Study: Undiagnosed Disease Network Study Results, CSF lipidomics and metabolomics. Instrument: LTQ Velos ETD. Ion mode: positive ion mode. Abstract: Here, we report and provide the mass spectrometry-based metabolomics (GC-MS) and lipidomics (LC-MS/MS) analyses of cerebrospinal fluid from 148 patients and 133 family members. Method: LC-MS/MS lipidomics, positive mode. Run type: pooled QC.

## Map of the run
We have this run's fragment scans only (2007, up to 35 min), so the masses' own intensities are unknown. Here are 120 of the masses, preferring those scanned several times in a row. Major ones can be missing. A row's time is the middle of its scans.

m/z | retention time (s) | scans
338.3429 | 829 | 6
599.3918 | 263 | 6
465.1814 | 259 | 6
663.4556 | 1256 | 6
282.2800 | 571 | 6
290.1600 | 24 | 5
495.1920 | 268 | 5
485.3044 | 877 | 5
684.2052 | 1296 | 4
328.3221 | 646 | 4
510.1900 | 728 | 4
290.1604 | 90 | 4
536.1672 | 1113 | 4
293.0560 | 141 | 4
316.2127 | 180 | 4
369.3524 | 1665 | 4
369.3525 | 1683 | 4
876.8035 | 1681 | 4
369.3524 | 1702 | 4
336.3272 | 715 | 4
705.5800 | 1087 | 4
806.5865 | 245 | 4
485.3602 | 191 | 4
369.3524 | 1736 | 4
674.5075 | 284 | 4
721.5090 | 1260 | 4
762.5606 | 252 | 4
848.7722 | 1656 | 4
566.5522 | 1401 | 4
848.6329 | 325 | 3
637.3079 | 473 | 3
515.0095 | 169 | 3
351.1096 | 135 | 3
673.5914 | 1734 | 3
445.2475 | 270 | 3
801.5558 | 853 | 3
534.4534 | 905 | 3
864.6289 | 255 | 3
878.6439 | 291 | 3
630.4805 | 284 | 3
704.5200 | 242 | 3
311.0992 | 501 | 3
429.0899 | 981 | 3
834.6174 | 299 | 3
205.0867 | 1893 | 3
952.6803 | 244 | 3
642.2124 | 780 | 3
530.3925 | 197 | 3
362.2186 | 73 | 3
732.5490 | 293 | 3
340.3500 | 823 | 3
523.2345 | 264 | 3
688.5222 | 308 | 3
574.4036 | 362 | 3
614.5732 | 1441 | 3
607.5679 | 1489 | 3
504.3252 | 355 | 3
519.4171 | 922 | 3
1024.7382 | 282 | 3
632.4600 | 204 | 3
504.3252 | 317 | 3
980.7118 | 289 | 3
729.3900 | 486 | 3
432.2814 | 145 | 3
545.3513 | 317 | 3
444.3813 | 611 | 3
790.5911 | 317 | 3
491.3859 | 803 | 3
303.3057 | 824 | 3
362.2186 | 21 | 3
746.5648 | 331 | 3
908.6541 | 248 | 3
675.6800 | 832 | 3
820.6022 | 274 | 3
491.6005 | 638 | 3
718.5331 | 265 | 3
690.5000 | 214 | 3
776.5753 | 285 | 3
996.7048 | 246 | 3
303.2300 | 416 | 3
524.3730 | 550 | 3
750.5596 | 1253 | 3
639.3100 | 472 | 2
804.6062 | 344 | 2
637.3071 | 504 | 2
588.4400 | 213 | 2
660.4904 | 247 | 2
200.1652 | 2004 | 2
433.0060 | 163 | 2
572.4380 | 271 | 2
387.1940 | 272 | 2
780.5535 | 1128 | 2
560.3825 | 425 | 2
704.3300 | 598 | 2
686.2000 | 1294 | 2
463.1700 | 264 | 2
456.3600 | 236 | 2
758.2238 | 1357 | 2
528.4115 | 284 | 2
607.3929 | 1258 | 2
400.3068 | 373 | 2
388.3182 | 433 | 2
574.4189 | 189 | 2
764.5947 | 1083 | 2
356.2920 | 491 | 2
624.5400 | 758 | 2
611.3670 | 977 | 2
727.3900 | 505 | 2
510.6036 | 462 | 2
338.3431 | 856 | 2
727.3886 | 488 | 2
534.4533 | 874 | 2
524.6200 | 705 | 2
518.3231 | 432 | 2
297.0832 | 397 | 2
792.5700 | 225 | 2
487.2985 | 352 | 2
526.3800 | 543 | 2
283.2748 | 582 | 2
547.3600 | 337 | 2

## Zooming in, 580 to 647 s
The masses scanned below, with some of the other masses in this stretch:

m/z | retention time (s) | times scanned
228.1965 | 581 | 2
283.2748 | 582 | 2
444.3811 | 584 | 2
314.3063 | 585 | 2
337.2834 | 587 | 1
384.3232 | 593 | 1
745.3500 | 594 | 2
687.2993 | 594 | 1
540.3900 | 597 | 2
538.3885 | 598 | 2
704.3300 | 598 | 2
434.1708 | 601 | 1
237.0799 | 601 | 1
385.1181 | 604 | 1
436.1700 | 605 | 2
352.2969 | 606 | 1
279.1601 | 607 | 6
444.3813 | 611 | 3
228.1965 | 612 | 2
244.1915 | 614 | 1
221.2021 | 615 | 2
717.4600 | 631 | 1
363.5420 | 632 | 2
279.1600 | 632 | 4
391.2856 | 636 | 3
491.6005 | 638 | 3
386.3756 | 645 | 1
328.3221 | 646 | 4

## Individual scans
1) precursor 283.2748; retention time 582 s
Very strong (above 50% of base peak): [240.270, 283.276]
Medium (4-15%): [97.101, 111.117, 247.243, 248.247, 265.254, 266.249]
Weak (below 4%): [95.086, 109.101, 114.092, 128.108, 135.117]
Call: Best ion formula, uncertain: C17H35N2O+. Estimated probability 0.51.
Candidates for C17H34N2O [M+H]+, with the chance of each:
  CCCCCCC=CCCCCCCCCNC(N)=O (in silico), p=0.17
  none of these, p=0.83
Annotated peaks:
  m/z 97.101 C7H13+
  m/z 111.117 C8H15+
  m/z 240.270 C16H34N+
  m/z 266.249 C17H32NO+
  m/z 283.276 C17H35N2O+ precursor

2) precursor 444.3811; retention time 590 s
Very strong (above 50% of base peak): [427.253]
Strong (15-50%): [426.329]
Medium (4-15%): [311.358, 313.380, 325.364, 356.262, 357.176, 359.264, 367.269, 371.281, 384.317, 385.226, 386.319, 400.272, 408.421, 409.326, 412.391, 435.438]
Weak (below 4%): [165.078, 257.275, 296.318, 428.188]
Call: Best ion formula, uncertain: C24H50N3O4+. A better scan would help confirm this.

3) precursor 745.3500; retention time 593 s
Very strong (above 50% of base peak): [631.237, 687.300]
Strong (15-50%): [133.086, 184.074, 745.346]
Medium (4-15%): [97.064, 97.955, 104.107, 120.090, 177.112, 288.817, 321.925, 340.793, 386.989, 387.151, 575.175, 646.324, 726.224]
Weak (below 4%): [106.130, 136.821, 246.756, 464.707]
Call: Small ions: 133.086 C6H13O3+, 104.107 C5H14NO+. Often a marker: 133.086 (polyethylene glycol unit); isomers are possible. No confident formula. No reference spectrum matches.

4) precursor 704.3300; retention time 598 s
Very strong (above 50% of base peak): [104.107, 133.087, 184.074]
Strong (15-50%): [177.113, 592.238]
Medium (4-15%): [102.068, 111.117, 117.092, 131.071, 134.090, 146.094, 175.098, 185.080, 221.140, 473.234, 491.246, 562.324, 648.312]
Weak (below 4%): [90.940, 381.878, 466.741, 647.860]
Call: Small ions: 133.087 C6H13O3+, 117.092 C6H13O2+, 111.117 C8H15+, 104.107 C5H14NO+. Often a marker: 133.087 (polyethylene glycol unit), 104.107 (choline); isomers are possible. No confident formula. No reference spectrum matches.

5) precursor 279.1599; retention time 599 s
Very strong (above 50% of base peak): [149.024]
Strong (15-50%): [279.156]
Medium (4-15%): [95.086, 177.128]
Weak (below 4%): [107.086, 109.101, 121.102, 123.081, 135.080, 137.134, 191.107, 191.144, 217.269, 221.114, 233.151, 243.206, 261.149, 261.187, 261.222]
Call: Ion C16H23O4+, likely [M+H]+ of C16H22O4; structure open. Estimated probability 0.95.
Annotated peaks:
  m/z 95.086 C7H11+
  m/z 149.024 C8H5O3+
  m/z 177.128 C12H17O+

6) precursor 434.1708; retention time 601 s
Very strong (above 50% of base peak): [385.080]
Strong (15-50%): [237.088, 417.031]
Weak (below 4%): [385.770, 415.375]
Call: Best ion formula, uncertain: C22H26F2N3O2S+. A better scan would help confirm this. Some main peaks are unassigned, so the spectrum may be mixed.

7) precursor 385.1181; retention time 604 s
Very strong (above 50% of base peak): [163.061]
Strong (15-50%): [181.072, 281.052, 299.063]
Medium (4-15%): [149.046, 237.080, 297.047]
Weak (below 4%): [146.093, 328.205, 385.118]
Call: Small ions: 163.061 C6H11O5+, 149.046 C5H9O5+. Often a marker: 163.061 (hexose oxonium); isomers are possible. No confident formula. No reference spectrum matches.

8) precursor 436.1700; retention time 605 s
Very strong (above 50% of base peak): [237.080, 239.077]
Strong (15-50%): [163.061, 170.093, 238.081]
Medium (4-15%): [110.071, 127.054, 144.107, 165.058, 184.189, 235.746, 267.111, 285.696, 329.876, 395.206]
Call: Small ions: 170.093 C7H12N3O2+, 163.061 C6H11O5+, 110.071 C5H8N3+. Often a marker: 163.061 (hexose oxonium); isomers are possible. No confident formula. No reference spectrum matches.

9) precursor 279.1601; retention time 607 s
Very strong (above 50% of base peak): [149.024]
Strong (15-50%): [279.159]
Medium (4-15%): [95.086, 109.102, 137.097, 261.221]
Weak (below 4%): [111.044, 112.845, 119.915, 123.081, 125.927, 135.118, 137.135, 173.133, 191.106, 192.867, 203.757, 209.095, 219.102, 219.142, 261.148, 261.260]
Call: Ion C16H23O4+, likely [M+H]+ of C16H22O4; structure open. Estimated probability 0.95.
Annotated peaks:
  m/z 95.086 C7H11+
  m/z 109.102 C8H13+
  m/z 137.097 C9H13O+
  m/z 149.024 C8H5O3+
  m/z 279.159 C16H23O4+ precursor

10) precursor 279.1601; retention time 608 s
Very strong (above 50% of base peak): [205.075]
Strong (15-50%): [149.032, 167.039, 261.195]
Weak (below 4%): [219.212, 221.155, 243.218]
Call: Ion formula C16H23O4+; adduct and structure open. A better scan would help confirm this. Some main peaks are unassigned, so the spectrum may be mixed.

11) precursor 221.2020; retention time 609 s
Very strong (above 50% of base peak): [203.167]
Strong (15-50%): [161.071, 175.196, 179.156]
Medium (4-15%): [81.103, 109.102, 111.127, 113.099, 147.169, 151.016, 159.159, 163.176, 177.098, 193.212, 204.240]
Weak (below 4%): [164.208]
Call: Best ion formula, uncertain: C14H25N2+. Estimated probability 0.79.
Annotated peaks:
  m/z 109.102 C8H13+
  m/z 203.167 C14H21N+•

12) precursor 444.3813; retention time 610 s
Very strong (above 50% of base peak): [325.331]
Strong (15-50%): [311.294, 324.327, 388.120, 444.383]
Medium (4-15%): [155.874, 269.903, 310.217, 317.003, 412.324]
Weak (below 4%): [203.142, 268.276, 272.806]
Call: Reads as siloxane background ion. A better scan would help confirm this. Estimated probability 0.93.

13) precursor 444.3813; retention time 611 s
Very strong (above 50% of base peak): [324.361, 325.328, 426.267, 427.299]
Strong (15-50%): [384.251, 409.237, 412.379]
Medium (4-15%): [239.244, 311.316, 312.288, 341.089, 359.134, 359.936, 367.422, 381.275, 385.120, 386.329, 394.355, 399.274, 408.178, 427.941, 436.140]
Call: Reads as siloxane background ion. A better scan would help confirm this. Estimated probability 0.93.

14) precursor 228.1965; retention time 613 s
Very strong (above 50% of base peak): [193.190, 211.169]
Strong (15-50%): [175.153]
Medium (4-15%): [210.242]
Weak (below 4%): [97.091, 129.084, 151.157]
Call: Best ion formula, uncertain: C13H26NO2+. Some main peaks are unassigned, so the spectrum may be mixed.

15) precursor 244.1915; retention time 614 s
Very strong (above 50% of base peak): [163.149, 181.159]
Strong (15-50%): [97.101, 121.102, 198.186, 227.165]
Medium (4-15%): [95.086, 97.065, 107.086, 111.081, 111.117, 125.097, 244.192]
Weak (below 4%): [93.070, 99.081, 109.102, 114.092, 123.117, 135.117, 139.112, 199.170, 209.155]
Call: Ion formula C13H26NO3+; adduct and structure open. Estimated probability 1.00.
Annotated peaks:
  m/z 95.086 C7H11+
  m/z 97.065 C6H9O+
  m/z 97.101 C7H13+
  m/z 107.086 C8H11+
  m/z 111.081 C7H11O+
  m/z 111.117 C8H15+
  m/z 121.102 C9H13+
  m/z 125.097 C8H13O+
  m/z 163.149 C12H19+
  m/z 181.159 C12H21O+
  m/z 198.186 C12H24NO+
  m/z 227.165 C13H23O3+
  m/z 244.192 C13H26NO3+ precursor

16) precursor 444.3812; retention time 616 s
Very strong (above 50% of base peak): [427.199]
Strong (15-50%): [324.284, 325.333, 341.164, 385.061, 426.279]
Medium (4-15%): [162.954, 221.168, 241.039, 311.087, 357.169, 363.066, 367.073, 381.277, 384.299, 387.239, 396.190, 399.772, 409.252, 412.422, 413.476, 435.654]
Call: Reads as siloxane background ion. A better scan would help confirm this. Estimated probability 0.93.

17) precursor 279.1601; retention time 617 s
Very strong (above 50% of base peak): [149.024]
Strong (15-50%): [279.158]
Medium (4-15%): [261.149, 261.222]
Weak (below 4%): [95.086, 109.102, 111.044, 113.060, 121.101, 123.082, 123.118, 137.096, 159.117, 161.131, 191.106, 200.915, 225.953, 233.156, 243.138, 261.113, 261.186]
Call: Ion C16H23O4+, likely [M+H]+ of C16H22O4; structure open. Estimated probability 0.96. Likely class: Benzene and substituted derivatives.
Annotated peaks:
  m/z 149.024 C8H5O3+
  m/z 261.149 C16H21O3+
  m/z 279.158 C16H23O4+ precursor

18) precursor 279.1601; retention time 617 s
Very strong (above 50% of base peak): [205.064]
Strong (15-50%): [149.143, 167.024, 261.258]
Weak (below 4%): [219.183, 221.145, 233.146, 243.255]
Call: Ion formula C16H23O4+; adduct and structure open. A better scan would help confirm this. Some main peaks are unassigned, so the spectrum may be mixed.

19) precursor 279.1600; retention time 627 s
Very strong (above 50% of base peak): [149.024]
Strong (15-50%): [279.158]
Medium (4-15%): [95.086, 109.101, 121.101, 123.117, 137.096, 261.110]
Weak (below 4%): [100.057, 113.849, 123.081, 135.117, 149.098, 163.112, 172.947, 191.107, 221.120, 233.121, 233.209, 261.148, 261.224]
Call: Ion C16H23O4+, likely [M+H]+ of C16H22O4; structure open. Estimated probability 0.95.
Annotated peaks:
  m/z 95.086 C7H11+
  m/z 109.101 C8H13+
  m/z 121.101 C9H13+
  m/z 123.117 C9H15+
  m/z 137.096 C9H13O+
  m/z 149.024 C8H5O3+
  m/z 279.158 C16H23O4+ precursor

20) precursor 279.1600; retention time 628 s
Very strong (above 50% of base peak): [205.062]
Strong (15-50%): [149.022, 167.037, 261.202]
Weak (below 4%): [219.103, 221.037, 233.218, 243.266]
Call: Best ion formula, uncertain: C16H23O4+. A better scan would help confirm this. Some main peaks are unassigned, so the spectrum may be mixed.

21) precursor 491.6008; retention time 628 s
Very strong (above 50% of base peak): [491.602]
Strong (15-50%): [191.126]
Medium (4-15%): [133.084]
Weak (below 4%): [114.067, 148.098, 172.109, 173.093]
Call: Small ions: 148.098 C6H14NO3+, 114.067 C4H8N3O+. No confident formula. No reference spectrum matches.

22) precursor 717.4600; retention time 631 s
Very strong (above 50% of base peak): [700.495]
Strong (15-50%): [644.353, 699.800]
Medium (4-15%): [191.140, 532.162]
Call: Best ion formula, uncertain: C42H61N4O6+. A better scan would help confirm this. Some main peaks are unassigned, so the spectrum may be mixed.

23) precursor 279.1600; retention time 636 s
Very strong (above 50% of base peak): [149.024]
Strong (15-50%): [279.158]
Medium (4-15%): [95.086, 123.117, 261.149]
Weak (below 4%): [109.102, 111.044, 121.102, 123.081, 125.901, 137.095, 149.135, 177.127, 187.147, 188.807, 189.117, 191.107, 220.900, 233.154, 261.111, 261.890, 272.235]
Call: Ion C16H23O4+, likely [M+H]+ of C16H22O4; structure open. Estimated probability 0.95.
Annotated peaks:
  m/z 95.086 C7H11+
  m/z 123.117 C9H15+
  m/z 149.024 C8H5O3+
  m/z 261.149 C16H21O3+
  m/z 279.158 C16H23O4+ precursor

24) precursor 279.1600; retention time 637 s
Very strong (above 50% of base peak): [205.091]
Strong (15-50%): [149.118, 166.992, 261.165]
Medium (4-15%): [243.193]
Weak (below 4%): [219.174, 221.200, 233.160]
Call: Ion formula C16H23O4+; adduct and structure open. A better scan would help confirm this. Some main peaks are unassigned, so the spectrum may be mixed.

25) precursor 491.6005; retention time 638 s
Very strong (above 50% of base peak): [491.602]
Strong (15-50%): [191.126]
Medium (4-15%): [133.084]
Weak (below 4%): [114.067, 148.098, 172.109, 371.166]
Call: Small ions: 148.098 C6H14NO3+, 114.067 C4H8N3O+. No confident formula. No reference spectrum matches.

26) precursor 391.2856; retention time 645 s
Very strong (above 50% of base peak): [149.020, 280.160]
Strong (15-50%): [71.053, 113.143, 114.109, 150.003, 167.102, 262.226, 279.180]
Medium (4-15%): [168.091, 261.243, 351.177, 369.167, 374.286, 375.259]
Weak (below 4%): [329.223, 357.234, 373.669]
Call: Best ion formula, uncertain: C24H39O4+. Some main peaks are unassigned, so the spectrum may be mixed.

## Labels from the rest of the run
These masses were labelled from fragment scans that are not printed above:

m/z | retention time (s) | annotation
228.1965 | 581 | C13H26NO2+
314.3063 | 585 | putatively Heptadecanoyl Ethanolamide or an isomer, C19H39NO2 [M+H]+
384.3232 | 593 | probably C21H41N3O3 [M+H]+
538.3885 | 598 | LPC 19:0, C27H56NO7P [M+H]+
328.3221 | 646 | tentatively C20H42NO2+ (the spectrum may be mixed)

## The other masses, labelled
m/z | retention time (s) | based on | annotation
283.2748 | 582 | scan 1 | tentatively C17H35N2O+
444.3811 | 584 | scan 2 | tentatively C24H50N3O4+
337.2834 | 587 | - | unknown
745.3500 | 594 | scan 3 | unknown
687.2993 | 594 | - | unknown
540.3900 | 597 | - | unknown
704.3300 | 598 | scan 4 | unknown
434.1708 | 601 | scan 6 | tentatively C22H26F2N3O2S+ (the spectrum may be mixed)
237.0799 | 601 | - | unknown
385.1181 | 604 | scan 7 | unknown
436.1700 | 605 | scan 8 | unknown
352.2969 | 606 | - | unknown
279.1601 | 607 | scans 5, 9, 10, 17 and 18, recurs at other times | probably C16H22O4 [M+H]+ (perhaps background, or a peak's tail)
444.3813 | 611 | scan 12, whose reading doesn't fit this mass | unknown
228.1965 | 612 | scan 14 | tentatively C13H26NO2+ (the spectrum may be mixed)
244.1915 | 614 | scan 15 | C13H26NO3+
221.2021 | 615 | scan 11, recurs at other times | tentatively C14H25N2+ (perhaps background, or a peak's tail)
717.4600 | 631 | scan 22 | tentatively C42H61N4O6+ (the spectrum may be mixed)
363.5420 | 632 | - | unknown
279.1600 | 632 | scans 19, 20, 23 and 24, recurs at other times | probably C16H22O4 [M+H]+ (perhaps background, or a peak's tail)
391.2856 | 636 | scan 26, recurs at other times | tentatively C24H39O4+ (the spectrum may be mixed) (perhaps background, or a peak's tail)
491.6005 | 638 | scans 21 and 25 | unknown
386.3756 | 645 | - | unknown